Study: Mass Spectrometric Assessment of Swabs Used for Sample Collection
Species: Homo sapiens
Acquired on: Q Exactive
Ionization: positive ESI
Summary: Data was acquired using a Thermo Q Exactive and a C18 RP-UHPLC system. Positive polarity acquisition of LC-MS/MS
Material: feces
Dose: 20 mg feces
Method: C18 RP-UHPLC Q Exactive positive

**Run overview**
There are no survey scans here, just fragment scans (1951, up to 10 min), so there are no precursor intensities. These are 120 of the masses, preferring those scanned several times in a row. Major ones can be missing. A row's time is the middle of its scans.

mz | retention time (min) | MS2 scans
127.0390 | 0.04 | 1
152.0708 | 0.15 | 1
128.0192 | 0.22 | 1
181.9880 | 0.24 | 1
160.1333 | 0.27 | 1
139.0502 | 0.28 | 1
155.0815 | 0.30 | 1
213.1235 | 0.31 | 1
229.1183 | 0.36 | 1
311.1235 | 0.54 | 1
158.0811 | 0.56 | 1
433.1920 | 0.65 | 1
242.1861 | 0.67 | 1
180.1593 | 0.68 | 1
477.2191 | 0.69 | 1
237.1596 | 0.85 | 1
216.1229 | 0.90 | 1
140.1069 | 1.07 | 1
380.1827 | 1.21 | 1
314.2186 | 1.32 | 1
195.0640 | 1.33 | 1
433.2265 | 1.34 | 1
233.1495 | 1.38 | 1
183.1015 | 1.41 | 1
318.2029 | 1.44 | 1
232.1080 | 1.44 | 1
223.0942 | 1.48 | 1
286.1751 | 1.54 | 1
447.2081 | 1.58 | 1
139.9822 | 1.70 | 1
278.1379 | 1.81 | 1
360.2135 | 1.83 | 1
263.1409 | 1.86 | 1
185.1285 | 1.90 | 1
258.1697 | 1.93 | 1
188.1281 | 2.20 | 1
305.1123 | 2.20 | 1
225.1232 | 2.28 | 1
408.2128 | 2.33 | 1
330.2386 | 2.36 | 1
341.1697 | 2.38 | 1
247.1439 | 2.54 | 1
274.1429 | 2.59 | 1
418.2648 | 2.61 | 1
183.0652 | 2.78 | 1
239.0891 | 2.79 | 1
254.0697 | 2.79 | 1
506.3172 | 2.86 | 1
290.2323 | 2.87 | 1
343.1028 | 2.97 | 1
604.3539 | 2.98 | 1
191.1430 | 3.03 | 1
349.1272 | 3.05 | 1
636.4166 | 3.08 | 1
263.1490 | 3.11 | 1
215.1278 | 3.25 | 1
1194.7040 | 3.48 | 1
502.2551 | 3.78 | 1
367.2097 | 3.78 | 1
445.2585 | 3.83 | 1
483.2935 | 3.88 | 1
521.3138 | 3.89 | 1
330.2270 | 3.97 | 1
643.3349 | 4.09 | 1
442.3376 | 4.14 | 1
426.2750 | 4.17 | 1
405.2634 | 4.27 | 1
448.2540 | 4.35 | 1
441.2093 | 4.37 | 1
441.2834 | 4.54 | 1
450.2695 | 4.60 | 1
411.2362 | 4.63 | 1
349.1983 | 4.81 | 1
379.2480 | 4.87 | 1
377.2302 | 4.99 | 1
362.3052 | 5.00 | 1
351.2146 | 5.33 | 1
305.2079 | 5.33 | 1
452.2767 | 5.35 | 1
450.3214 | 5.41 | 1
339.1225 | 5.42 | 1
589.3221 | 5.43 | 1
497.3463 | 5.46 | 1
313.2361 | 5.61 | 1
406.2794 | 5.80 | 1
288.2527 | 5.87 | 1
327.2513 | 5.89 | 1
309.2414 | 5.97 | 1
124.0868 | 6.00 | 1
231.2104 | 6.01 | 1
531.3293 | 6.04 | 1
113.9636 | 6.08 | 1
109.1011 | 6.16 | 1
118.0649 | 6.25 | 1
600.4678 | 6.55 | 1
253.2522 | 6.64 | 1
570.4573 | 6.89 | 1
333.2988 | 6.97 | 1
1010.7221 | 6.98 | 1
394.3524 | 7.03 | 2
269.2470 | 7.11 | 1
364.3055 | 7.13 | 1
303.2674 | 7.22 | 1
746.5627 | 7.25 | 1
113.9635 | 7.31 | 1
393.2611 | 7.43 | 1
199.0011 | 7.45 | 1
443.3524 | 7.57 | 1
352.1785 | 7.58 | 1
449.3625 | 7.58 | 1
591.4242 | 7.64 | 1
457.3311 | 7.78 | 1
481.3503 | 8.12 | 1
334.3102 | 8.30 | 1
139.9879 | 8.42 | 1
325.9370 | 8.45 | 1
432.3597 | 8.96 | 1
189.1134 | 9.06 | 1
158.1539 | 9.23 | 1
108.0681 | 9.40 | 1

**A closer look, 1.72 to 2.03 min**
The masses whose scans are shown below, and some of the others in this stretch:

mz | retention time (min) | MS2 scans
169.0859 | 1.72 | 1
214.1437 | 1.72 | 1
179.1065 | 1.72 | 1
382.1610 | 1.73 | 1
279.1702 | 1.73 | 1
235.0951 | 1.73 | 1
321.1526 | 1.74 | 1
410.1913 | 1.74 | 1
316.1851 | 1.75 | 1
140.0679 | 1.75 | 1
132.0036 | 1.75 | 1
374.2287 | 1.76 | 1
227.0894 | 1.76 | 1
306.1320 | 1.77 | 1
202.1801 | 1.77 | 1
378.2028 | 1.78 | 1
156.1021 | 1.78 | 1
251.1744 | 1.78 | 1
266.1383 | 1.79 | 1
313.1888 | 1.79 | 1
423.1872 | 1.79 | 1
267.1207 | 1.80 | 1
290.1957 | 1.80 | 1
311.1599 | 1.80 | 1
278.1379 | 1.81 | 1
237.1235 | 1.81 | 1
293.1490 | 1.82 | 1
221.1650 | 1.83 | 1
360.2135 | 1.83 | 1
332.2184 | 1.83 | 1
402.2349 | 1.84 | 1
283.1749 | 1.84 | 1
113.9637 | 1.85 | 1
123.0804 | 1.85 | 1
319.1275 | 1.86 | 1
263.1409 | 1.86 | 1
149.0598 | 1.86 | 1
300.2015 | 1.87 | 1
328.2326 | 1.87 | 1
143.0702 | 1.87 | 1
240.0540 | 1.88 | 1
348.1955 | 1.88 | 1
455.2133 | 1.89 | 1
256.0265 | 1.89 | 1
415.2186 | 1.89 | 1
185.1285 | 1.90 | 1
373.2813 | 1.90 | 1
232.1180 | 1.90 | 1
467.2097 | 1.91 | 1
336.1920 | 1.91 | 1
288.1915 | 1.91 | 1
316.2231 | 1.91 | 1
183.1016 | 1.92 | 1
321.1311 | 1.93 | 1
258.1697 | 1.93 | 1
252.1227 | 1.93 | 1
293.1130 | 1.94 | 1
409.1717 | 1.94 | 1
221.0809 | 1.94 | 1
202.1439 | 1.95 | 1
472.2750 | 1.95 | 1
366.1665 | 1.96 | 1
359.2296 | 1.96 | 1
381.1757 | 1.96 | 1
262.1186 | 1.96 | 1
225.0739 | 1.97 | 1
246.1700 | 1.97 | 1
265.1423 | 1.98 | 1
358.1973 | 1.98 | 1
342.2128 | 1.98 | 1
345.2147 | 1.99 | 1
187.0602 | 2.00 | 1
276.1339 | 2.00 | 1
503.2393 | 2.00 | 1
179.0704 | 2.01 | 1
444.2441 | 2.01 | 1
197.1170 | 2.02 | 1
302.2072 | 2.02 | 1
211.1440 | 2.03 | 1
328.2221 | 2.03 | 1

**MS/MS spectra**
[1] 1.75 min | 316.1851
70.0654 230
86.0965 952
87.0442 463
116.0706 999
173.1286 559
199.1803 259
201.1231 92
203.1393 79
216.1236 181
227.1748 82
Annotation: Ion C14H26N3O5+, likely [M+H]+ of C14H25N3O5; structure open.
Candidates for C14H25N3O5 [M+H]+, with the chance of each: Ser-Ile-Pro, CCC(C)C(NC(=O)C(N)CO)C(=O)N1CCCC1C(=O)O: 0.17 | Ser-Leu-Pro, CC(C)CC(NC(=O)C(N)CO)C(=O)N1CCCC1C(=O)O: 0.05 | Ile-Ser-Pro, CCC(C)C(N)C(=O)NC(CO)C(=O)N1CCCC1C(=O)O: 0.05 | not listed: 0.73
Peak assignments: 227.1748 C12H23N2O2+ (loss of C2H3NO3) | 216.1236 C10H18NO4+ | 203.1393 C9H19N2O3+ | 201.1231 C9H17N2O3+ | 199.1803 C11H23N2O+ | 173.1286 C8H17N2O2+ | 116.0706 C5H10NO2+ | 87.0442 C4H7O2+ | 86.0965 C5H12N+ | 70.0654 C4H8N+

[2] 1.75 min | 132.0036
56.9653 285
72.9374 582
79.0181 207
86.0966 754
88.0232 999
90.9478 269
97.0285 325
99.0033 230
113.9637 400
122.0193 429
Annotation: No confident formula. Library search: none.

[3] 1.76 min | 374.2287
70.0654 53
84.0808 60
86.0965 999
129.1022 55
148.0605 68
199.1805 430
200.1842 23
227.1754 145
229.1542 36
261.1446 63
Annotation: [M+H]+ of C17H31N3O6; a weak lead is Ile-Ile-Glu, CCC(C)C(N)C(=O)NC(C(=O)NC(CCC(=O)O)C(=O)O)C(C)CC or something close to it.
Candidates for C17H31N3O6 [M+H]+, with the chance of each: Ile-Ile-Glu, CCC(C)C(N)C(=O)NC(C(=O)NC(CCC(=O)O)C(=O)O)C(C)CC: 0.11 | Leu-Leu-Glu, CC(C)CC(N)C(=O)NC(CC(C)C)C(=O)NC(CCC(=O)O)C(=O)O: 0.10 | Ile-Leu-Glu, CCC(C)C(N)C(=O)NC(CC(C)C)C(=O)NC(CCC(=O)O)C(=O)O: 0.07 | Leu-Ile-Glu, CCC(C)C(NC(=O)C(N)CC(C)C)C(=O)NC(CCC(=O)O)C(=O)O: 0.05 | not listed: 0.67
Peak assignments: 261.1446 C11H21N2O5+ | 227.1754 C12H23N2O2+ | 199.1805 C11H23N2O+ | 148.0605 C5H10NO4+ | 129.1022 C6H13N2O+ | 86.0965 C5H12N+ | 84.0808 C5H10N+ | 70.0654 C4H8N+

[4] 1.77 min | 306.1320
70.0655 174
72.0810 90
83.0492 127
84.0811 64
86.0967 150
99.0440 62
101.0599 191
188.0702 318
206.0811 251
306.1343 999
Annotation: Tentative composition C16H20NO5+. The call may need more than this one scan.
Peak assignments: 306.1343 C16H20NO5+ (precursor) | 206.0811 C11H12NO3+ | 188.0702 C11H10NO2+ | 101.0599 C5H9O2+ | 99.0440 C5H7O2+ | 86.0967 C5H12N+ | 84.0811 C5H10N+ | 83.0492 C5H7O+ | 72.0810 C4H10N+ | 70.0655 C4H8N+

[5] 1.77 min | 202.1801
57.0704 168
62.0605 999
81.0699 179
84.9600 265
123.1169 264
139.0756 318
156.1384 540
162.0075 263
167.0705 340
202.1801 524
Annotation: Ion C11H24NO2+, likely [M+H]+ of C11H23NO2; structure open.
Candidates for C11H23NO2 [M+H]+, with the chance of each: N-(2-hydroxyethyl)nonanamide, CCCCCCCCC(=O)NCCO: 0.43 | 4-Hydroxy-1-(2-hydroxyethyl)-2,2,6,6-tetramethylpiperidine, CC1(C)CC(O)CC(C)(C)N1CCO: 0.06 | N-(2-hydroxyethyl)-7-methyloctanamide, CC(C)CCCCCC(=O)NCCO: 0.04 | not listed: 0.47
Peak assignments: 202.1801 C11H24NO2+ (precursor) | 156.1384 C9H18NO+ (loss of C2H6O) | 123.1169 C9H15+ | 81.0699 C6H9+ | 62.0605 C2H8NO+ | 57.0704 C4H9+

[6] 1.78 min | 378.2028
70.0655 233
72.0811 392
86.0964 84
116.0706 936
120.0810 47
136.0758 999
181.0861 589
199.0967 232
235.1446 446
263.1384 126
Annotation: [M+H]+ of C19H27N3O5; a weak lead is Tyr-Val-Pro, CC(C)C(NC(=O)C(N)Cc1ccc(O)cc1)C(=O)N1CCCC1C(=O)O or something close to it.
Peak assignments: 263.1384 C14H19N2O3+ | 235.1446 C13H19N2O2+ | 199.0967 C10H15O4+ | 181.0861 C10H13O3+ | 136.0758 C8H10NO+ | 120.0810 C8H10N+ | 116.0706 C5H10NO2+ | 86.0964 C5H12N+ | 72.0811 C4H10N+ | 70.0655 C4H8N+

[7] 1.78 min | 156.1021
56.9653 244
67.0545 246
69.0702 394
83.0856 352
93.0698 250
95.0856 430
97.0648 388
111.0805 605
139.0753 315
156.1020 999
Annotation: The ion is C8H14NO2+.
Peak assignments: 156.1020 C8H14NO2+ (precursor) | 139.0753 C8H11O2+ (loss of NH3) | 111.0805 C7H11O+ (loss of CH3NO) | 97.0648 C6H9O+ (loss of C2H5NO) | 95.0856 C7H11+ (loss of CH3NO2) | 93.0698 C7H9+ (loss of CH5NO2) | 83.0856 C6H11+ (loss of C2H3NO2) | 69.0702 C5H9+ (loss of C3H5NO2) | 67.0545 C5H7+ (loss of C3H7NO2)

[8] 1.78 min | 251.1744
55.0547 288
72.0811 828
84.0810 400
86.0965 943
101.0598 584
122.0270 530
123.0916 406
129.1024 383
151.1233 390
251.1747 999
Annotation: Tentative composition C14H23N2O2+.
Peak assignments: 251.1747 C14H23N2O2+ (precursor) | 151.1233 C9H15N2+ | 129.1024 C6H13N2O+ | 123.0916 C7H11N2+ | 101.0598 C5H9O2+ | 86.0965 C5H12N+ | 84.0810 C5H10N+ | 72.0811 C4H10N+ | 55.0547 C4H7+

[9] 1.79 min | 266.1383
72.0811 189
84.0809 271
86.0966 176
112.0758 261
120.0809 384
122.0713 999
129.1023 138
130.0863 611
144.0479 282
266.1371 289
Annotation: Tentative composition C14H20NO4+.
Peak assignments: 266.1371 C14H20NO4+ (precursor) | 130.0863 C6H12NO2+ | 120.0809 C8H10N+ | 112.0758 C6H10NO+ | 86.0966 C5H12N+ | 84.0809 C5H10N+ | 72.0811 C4H10N+

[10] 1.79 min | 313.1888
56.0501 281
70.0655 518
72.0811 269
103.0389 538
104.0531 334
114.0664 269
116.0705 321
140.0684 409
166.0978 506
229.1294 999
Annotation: Small ions: 116.0705 C5H10NO2+, 103.0389 C4H7O3+, 72.0811 C4H10N+, 70.0655 C4H8N+, 56.0501 C3H6N+. No confident formula. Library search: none.

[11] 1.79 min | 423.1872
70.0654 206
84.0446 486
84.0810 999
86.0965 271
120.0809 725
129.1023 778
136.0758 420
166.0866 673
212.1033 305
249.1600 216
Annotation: Ion C19H27N4O7+, likely [M+H]+ of C19H26N4O7; structure open.
Candidates for C19H26N4O7 [M+H]+, with the chance of each: Gln-Glu-Phe, NC(=O)CCC(N)C(=O)NC(CCC(=O)O)C(=O)NC(Cc1ccccc1)C(=O)O: 0.27 | Glu-Gln-Phe, NC(=O)CCC(NC(=O)C(N)CCC(=O)O)C(=O)NC(Cc1ccccc1)C(=O)O: 0.10 | not listed: 0.63
Peak assignments: 249.1600 C14H21N2O2+ | 212.1033 C9H14N3O3+ | 166.0866 C9H12NO2+ | 136.0758 C8H10NO+ | 129.1023 C6H13N2O+ | 120.0809 C8H10N+ | 86.0965 C5H12N+ | 84.0810 C5H10N+ | 84.0446 C4H6NO+ | 70.0654 C4H8N+

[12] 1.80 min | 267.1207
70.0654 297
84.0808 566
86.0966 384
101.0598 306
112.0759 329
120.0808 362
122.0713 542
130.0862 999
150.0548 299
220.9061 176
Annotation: Small ions: 120.0808 C8H10N+, 112.0759 C6H10NO+, 101.0598 C5H9O2+, 86.0966 C5H12N+, 84.0808 C5H10N+, 70.0654 C4H8N+. No confident formula. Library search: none.

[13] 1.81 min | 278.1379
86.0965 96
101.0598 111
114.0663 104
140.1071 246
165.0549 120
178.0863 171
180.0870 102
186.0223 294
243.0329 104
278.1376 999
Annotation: Tentative composition C15H20NO4+.
Peak assignments: 278.1376 C15H20NO4+ (precursor) | 178.0863 C10H12NO2+ | 165.0549 C9H9O3+ | 140.1071 C8H14NO+ | 101.0598 C5H9O2+ | 86.0965 C5H12N+

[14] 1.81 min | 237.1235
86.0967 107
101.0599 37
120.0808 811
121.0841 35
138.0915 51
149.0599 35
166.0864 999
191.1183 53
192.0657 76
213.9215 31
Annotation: Ion C12H17N2O3+, likely [M+H]+ of C12H16N2O3; structure open. Likely class: Carboxylic acids and derivatives.
Candidates for C12H16N2O3 [M+H]+, with the chance of each: Ala-phe, CC(N)C(=O)NC(Cc1ccccc1)C(=O)O: 0.30 | not listed: 0.70
Peak assignments: 192.0657 C10H10NO3+ (loss of C2H7N) | 191.1183 C11H15N2O+ (loss of CH2O2) | 166.0864 C9H12NO2+ (loss of C3H5NO) | 138.0915 C8H12NO+ (loss of C4H5NO2) | 120.0808 C8H10N+ | 86.0967 C5H12N+

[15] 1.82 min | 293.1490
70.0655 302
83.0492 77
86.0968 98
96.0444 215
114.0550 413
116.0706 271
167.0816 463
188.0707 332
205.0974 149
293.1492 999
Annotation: The ion is C15H21N2O4+. Likely class: Carboxylic acids and derivatives.
Peak assignments: 293.1492 C15H21N2O4+ (precursor) | 205.0974 C11H13N2O2+ (loss of C4H8O2) | 188.0707 C11H10NO2+ | 167.0816 C8H11N2O2+ | 116.0706 C5H10NO2+ | 114.0550 C5H8NO2+ | 96.0444 C5H6NO+ | 86.0968 C5H12N+ | 83.0492 C5H7O+ | 70.0655 C4H8N+

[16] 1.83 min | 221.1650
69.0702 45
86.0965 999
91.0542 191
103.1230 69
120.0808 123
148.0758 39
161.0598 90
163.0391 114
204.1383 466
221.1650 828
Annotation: Ion C13H21N2O+, likely [M+H]+ of C13H20N2O; structure open. Likely class: Benzene and substituted derivatives.
Candidates for C13H20N2O [M+H]+, with the chance of each: N-(5-aminopentyl)-2-phenylacetamide, NCCCCCNC(=O)Cc1ccccc1 (in silico): 0.23 | not listed: 0.77
Peak assignments: 221.1650 C13H21N2O+ (precursor) | 204.1383 C13H18NO+ (loss of NH3) | 120.0808 C8H10N+ | 103.1230 C5H15N2+ | 91.0542 C7H7+ | 86.0965 C5H12N+ | 69.0702 C5H9+

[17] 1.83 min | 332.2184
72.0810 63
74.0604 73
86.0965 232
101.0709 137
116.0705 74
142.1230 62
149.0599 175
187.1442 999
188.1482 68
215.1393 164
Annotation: Ion C15H30N3O5+, likely [M+H]+ of C15H29N3O5; structure open.
Candidates for C15H29N3O5 [M+H]+, with the chance of each: Thr-Leu-Val, CC(C)CC(NC(=O)C(N)C(C)O)C(=O)NC(C(=O)O)C(C)C: 0.16 | Thr-Ile-Val, CCC(C)C(NC(=O)C(N)C(C)O)C(=O)NC(C(=O)O)C(C)C: 0.11 | not listed: 0.73
Peak assignments: 215.1393 C10H19N2O3+ | 187.1442 C9H19N2O2+ | 149.0599 C9H9O2+ | 142.1230 C8H16NO+ | 116.0705 C5H10NO2+ | 101.0709 C4H9N2O+ | 86.0965 C5H12N+ | 74.0604 C3H8NO+ | 72.0810 C4H10N+

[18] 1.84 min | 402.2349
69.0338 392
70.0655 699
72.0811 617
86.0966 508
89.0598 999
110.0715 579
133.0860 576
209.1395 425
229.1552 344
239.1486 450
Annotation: Tentative composition C17H32N5O6+.
Peak assignments: 239.1486 C10H23O6+ | 229.1552 C11H21N2O3+ | 133.0860 C6H13O3+ | 110.0715 C5H8N3+ | 89.0598 C4H9O2+ | 86.0966 C5H12N+ | 72.0811 C4H10N+ | 70.0655 C4H8N+ | 69.0338 C4H5O+

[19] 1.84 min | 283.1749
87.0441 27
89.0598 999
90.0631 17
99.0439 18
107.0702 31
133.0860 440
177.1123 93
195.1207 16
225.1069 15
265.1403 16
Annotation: Hexaethylene glycol, C12H26O7, [M+H]+, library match (level 2). SMILES OCCOCCOCCOCCOCCOCCO.
Peak assignments: 177.1123 C8H17O4+ | 133.0860 C6H13O3+ | 89.0598 C4H9O2+ | 87.0441 C4H7O2+

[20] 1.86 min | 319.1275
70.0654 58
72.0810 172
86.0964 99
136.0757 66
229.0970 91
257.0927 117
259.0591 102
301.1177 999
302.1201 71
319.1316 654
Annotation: Losses from the precursor: H2O to 301.1177. Ranked ion formulas (unconfirmed): C16H19N2O5+, score 0.64. The first would be C16H18N2O5 as [M+H]+. Assuming C16H19N2O5+: assigned ions: 301.1177 C16H17N2O4+, 259.0591 C14H11O5+, 257.0927 C14H13N2O3+, 229.0970 C13H13N2O2+, 136.0757 C8H10NO+, 86.0964 C5H12N+, 72.0810 C4H10N+, 70.0654 C4H8N+. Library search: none.

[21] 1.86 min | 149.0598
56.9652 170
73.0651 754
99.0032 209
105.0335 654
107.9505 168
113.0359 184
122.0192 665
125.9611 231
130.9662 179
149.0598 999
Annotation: Tentative composition C9H9O2+.

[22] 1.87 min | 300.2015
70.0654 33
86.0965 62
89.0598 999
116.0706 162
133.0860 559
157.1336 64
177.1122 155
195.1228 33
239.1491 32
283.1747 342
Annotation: Elutes with scan 19, and the two masses fit one molecule, C12H26O7, as [M+H]+ there and [M+NH4]+ here. Hexaethylene glycol, OCCOCCOCCOCCOCCOCCO; C12H26O7, [M+NH4]+. No standard was run. Likely class: Organooxygen compounds.
Candidates for C12H26O7 [M+NH4]+, with the chance of each: Hexaethylene glycol, OCCOCCOCCOCCOCCOCCO: 0.98 | not listed: 0.02
Peak assignments: 283.1747 C12H27O7+ (loss of NH3) | 133.0860 C6H13O3+ | 89.0598 C4H9O2+

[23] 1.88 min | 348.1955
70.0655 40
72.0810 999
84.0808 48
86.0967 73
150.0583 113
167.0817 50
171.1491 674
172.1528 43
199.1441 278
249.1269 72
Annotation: [M+H]+ of C15H29N3O4S; a weak lead is Val-Val-Met, CSCCC(NC(=O)C(NC(=O)C(N)C(C)C)C(C)C)C(=O)O or something close to it.
Peak assignments: 249.1269 C10H21N2O3S+ (loss of C5H9NO) | 199.1441 C10H19N2O2+ | 171.1491 C9H19N2O+ | 167.0817 C8H11N2O2+ | 150.0583 C5H12NO2S+ | 86.0967 C5H12N+ | 84.0808 C5H10N+ | 72.0810 C4H10N+

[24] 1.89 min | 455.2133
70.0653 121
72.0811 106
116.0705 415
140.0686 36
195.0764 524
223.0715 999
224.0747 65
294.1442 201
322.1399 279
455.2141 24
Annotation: Small ions: 116.0705 C5H10NO2+, 72.0811 C4H10N+, 70.0653 C4H8N+. Ranked ion formulas (unconfirmed): C20H31N4O8+, score 0.10. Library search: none.

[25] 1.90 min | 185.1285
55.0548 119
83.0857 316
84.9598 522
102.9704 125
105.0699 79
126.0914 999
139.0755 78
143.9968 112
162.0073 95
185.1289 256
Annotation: Tentative composition C9H17N2O2+. The call may need more than this one scan.
Peak assignments: 185.1289 C9H17N2O2+ (precursor) | 139.0755 C8H11O2+ (loss of CH6N2) | 126.0914 C7H12NO+ (loss of C2H5NO) | 105.0699 C8H9+ | 83.0857 C6H11+ | 55.0548 C4H7+

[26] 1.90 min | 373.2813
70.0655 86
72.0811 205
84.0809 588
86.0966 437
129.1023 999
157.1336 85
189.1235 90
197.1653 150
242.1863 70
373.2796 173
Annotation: [M+H]+ of C18H36N4O4; a weak lead is Lys-Ile-Leu, CCC(C)C(NC(=O)C(N)CCCCN)C(=O)NC(CC(C)C)C(=O)O or something close to it.
Peak assignments: 373.2796 C18H37N4O4+ (precursor) | 242.1863 C12H24N3O2+ | 197.1653 C11H21N2O+ | 189.1235 C8H17N2O3+ | 157.1336 C8H17N2O+ | 129.1023 C6H13N2O+ | 86.0966 C5H12N+ | 84.0809 C5H10N+ | 72.0811 C4H10N+ | 70.0655 C4H8N+

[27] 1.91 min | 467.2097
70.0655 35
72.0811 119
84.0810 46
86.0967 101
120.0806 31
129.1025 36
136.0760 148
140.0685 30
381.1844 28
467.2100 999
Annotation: Small ions: 136.0760 C8H10NO+, 129.1025 C6H13N2O+, 120.0806 C8H10N+, 86.0967 C5H12N+, 84.0810 C5H10N+, 72.0811 C4H10N+, 70.0655 C4H8N+. No confident formula. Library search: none.

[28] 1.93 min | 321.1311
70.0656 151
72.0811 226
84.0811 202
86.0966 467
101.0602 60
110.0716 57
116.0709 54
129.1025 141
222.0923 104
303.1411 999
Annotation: Comes out with scan 19, and the two masses fit one molecule, C12H26O7, as [M+H]+ there and [M+K]+ here. From this scan alone: Small ions: 129.1025 C6H13N2O+, 116.0709 C5H10NO2+, 101.0602 C5H9O2+, 86.0966 C5H12N+, 84.0811 C5H10N+, 72.0811 C4H10N+, 70.0656 C4H8N+. No confident formula. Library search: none.

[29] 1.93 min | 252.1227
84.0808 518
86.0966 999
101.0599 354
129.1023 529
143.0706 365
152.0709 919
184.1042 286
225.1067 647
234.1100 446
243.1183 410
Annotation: Small ions: 152.0709 C8H10NO2+, 143.0706 C7H11O3+, 101.0599 C5H9O2+, 86.0966 C5H12N+, 84.0808 C5H10N+. No confident formula. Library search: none.

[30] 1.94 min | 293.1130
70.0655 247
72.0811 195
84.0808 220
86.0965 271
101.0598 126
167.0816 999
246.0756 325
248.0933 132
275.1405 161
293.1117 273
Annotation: Tentative composition C14H17N2O5+.
Peak assignments: 293.1117 C14H17N2O5+ (precursor) | 246.0756 C13H12NO4+ (loss of CH5NO) | 167.0816 C8H11N2O2+ | 101.0598 C5H9O2+ | 86.0965 C5H12N+ | 84.0808 C5H10N+ | 72.0811 C4H10N+ | 70.0655 C4H8N+

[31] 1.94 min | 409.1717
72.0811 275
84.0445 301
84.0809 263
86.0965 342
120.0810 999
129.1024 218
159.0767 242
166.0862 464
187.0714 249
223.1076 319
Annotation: Ion C18H25N4O7+, likely [M+H]+ of C18H24N4O7; structure open.
Peak assignments: 223.1076 C11H15N2O3+ | 187.0714 C7H11N2O4+ | 166.0862 C9H12NO2+ | 159.0767 C6H11N2O3+ | 129.1024 C6H13N2O+ | 120.0810 C8H10N+ | 86.0965 C5H12N+ | 84.0809 C5H10N+ | 84.0445 C4H6NO+ | 72.0811 C4H10N+

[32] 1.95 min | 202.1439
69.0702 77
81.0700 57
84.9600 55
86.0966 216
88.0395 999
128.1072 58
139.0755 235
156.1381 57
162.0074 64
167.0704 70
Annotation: Tentative composition C10H20NO3+.
Peak assignments: 156.1381 C9H18NO+ (loss of CH2O2) | 139.0755 C8H11O2+ | 128.1072 C7H14NO+ (loss of C3H6O2) | 88.0395 C3H6NO2+ | 86.0966 C5H12N+ | 81.0700 C6H9+ | 69.0702 C5H9+

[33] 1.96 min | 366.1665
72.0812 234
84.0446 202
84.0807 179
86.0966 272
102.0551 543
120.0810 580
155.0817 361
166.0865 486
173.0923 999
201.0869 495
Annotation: [M+H]+ of C17H23N3O6; a weak lead is Glu-Ala-Phe, CC(NC(=O)C(N)CCC(=O)O)C(=O)NC(Cc1ccccc1)C(=O)O or something close to it.
Candidates for C17H23N3O6 [M+H]+, with the chance of each: Glu-Ala-Phe, CC(NC(=O)C(N)CCC(=O)O)C(=O)NC(Cc1ccccc1)C(=O)O: 0.24 | not listed: 0.76
Peak assignments: 201.0869 C8H13N2O4+ | 173.0923 C7H13N2O3+ | 166.0865 C9H12NO2+ | 155.0817 C7H11N2O2+ | 120.0810 C8H10N+ | 102.0551 C4H8NO2+ | 86.0966 C5H12N+ | 84.0807 C5H10N+ | 84.0446 C4H6NO+ | 72.0812 C4H10N+

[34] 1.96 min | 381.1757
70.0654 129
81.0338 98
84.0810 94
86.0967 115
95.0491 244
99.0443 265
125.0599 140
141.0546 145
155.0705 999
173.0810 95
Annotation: Small ions: 155.0705 C8H11O3+, 125.0599 C7H9O2+, 99.0443 C5H7O2+, 86.0967 C5H12N+, 84.0810 C5H10N+, 81.0338 C5H5O+, 70.0654 C4H8N+. No confident formula. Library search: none.

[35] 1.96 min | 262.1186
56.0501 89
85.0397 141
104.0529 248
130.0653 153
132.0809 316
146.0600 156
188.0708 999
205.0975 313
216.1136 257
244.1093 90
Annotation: [M+H]+ of C13H15N3O3; a weak lead is Glycyl-tryptophan, NCC(=O)NC(Cc1c[nH]c2ccccc12)C(=O)O or something close to it.
Peak assignments: 244.1093 C13H14N3O2+ (loss of H2O) | 216.1136 C12H14N3O+ (loss of CH2O2) | 205.0975 C11H13N2O2+ (loss of C2H3NO) | 188.0708 C11H10NO2+ (loss of C2H6N2O) | 146.0600 C9H8NO+ | 132.0809 C9H10N+ | 130.0653 C9H8N+ | 85.0397 C3H5N2O+ | 56.0501 C3H6N+

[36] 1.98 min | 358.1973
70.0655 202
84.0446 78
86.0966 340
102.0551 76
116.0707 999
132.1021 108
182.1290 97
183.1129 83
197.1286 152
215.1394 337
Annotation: [M+H]+ of C16H27N3O6; a weak lead is Glu-Ile-Pro, CCC(C)C(NC(=O)C(N)CCC(=O)O)C(=O)N1CCCC1C(=O)O or something close to it.
Candidates for C16H27N3O6 [M+H]+, with the chance of each: Glu-Ile-Pro, CCC(C)C(NC(=O)C(N)CCC(=O)O)C(=O)N1CCCC1C(=O)O: 0.24 | Glu-Leu-Pro, CC(C)CC(NC(=O)C(N)CCC(=O)O)C(=O)N1CCCC1C(=O)O: 0.11 | not listed: 0.65
Peak assignments: 215.1394 C10H19N2O3+ | 197.1286 C10H17N2O2+ | 183.1129 C9H15N2O2+ | 182.1290 C9H16N3O+ | 132.1021 C6H14NO2+ | 116.0707 C5H10NO2+ | 102.0551 C4H8NO2+ | 86.0966 C5H12N+ | 84.0446 C4H6NO+ | 70.0655 C4H8N+

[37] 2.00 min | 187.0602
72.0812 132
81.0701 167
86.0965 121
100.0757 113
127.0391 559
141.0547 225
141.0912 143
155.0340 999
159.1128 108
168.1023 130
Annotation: Losses from the precursor: CH4O to 155.0340, CH2O2 to 141.0547, C2H4O2 to 127.0391. Small ions: 81.0701 C6H9+. No confident formula. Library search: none.

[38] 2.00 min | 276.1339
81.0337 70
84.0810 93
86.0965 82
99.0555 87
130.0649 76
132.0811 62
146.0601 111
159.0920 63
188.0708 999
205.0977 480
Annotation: [M+H]+ of C14H17N3O3; probably Alanyl-tryptophan, CC(N)C(=O)NC(Cc1c[nH]c2ccccc12)C(=O)O or a near isomer. Likely class: Carboxylic acids and derivatives.
Peak assignments: 205.0977 C11H13N2O2+ (loss of C3H5NO) | 188.0708 C11H10NO2+ (loss of C3H8N2O) | 159.0920 C10H11N2+ | 146.0601 C9H8NO+ | 132.0811 C9H10N+ | 130.0649 C9H8N+ | 99.0555 C4H7N2O+ | 86.0965 C5H12N+ | 84.0810 C5H10N+ | 81.0337 C5H5O+

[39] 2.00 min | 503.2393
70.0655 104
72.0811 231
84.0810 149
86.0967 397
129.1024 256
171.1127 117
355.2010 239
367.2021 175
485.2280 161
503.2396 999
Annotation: Losses from the precursor: H2O to 485.2280. Small ions: 129.1024 C6H13N2O+, 86.0967 C5H12N+, 84.0810 C5H10N+, 72.0811 C4H10N+, 70.0655 C4H8N+. Ranked ion formulas (unconfirmed): C26H35N2O8+, score 0.45. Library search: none.

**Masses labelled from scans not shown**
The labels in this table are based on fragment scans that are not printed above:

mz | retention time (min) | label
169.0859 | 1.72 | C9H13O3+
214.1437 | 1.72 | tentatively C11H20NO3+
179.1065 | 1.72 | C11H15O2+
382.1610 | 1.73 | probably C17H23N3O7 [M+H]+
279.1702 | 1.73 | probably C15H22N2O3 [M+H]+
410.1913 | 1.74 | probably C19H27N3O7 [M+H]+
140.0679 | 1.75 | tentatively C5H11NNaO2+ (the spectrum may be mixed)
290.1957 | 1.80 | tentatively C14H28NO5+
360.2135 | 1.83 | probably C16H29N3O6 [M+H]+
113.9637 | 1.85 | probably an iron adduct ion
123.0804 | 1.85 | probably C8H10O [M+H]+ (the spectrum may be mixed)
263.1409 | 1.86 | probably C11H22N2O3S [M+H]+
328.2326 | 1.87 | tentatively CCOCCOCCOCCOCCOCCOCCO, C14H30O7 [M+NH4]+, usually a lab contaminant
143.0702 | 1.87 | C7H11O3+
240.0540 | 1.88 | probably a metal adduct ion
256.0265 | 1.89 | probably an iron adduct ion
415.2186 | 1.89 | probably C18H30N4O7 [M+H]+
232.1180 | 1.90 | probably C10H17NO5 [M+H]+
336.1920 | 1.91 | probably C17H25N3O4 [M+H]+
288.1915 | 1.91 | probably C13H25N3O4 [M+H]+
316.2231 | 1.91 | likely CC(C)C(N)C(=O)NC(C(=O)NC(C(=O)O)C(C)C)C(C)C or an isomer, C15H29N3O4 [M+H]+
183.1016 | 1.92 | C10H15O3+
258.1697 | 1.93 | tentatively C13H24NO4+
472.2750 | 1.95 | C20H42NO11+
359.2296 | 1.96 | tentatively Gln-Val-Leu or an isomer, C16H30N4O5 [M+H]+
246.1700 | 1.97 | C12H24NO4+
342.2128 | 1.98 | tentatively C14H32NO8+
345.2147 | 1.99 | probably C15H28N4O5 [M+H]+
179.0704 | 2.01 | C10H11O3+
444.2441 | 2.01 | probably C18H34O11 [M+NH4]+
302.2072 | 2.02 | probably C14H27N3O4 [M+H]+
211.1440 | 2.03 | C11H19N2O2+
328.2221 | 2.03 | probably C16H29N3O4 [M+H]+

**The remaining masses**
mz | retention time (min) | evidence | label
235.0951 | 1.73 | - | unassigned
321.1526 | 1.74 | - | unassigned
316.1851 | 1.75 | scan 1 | probably C14H25N3O5 [M+H]+
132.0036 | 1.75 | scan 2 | unassigned
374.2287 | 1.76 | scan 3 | tentatively Ile-Ile-Glu or an isomer, C17H31N3O6 [M+H]+
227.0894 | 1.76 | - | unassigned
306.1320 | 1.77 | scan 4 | tentatively C16H20NO5+
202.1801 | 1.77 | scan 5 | probably C11H23NO2 [M+H]+
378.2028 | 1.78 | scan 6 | tentatively Tyr-Val-Pro or an isomer, C19H27N3O5 [M+H]+
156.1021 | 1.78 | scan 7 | C8H14NO2+
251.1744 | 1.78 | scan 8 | tentatively C14H23N2O2+
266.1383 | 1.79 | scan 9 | tentatively C14H20NO4+
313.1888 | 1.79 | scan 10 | unassigned
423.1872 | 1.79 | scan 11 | probably C19H26N4O7 [M+H]+
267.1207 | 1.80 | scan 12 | unassigned
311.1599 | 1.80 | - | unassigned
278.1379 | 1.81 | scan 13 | tentatively C15H20NO4+
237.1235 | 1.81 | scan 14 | probably C12H16N2O3 [M+H]+
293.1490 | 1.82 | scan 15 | C15H21N2O4+
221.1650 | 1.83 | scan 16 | probably C13H20N2O [M+H]+
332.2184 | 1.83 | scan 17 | probably C15H29N3O5 [M+H]+
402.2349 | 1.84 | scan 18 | tentatively C17H32N5O6+
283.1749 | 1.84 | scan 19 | putatively Hexaethylene glycol, C12H26O7 [M+H]+, usually a lab contaminant
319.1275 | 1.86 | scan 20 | unassigned
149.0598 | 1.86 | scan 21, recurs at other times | tentatively C9H9O2+ (perhaps background, or a peak's tail)
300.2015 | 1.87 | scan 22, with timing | probably [M+NH4]+ of the molecule that gives 283.1749 (putatively Hexaethylene glycol), usually a lab contaminant
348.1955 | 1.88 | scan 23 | tentatively Val-Val-Met or an isomer, C15H29N3O4S [M+H]+
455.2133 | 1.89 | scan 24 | unassigned
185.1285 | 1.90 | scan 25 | tentatively C9H17N2O2+
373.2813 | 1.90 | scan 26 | tentatively Lys-Ile-Leu or an isomer, C18H36N4O4 [M+H]+
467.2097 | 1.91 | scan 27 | unassigned
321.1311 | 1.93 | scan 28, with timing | probably [M+K]+ of the molecule that gives 283.1749 (putatively Hexaethylene glycol), usually a lab contaminant
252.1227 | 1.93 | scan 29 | unassigned
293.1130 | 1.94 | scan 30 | tentatively C14H17N2O5+
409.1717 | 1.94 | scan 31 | probably C18H24N4O7 [M+H]+
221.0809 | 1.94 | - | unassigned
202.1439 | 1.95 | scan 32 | tentatively C10H20NO3+
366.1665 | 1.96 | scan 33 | tentatively Glu-Ala-Phe or an isomer, C17H23N3O6 [M+H]+
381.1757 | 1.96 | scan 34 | unassigned
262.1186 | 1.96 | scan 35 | tentatively Glycyl-tryptophan or an isomer, C13H15N3O3 [M+H]+
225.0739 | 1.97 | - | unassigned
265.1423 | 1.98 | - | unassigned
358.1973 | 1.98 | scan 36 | tentatively Glu-Ile-Pro or an isomer, C16H27N3O6 [M+H]+
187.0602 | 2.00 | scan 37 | unassigned
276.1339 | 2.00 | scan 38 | likely Alanyl-tryptophan or an isomer, C14H17N3O3 [M+H]+
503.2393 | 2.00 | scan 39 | unassigned
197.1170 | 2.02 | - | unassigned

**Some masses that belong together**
- At 1.84 min, 3 masses probably come from one molecule, putatively Hexaethylene glycol (C12H26O7), usually a lab contaminant: 283.1749 [M+H]+, 300.2015 [M+NH4]+ and 321.1311 [M+K]+.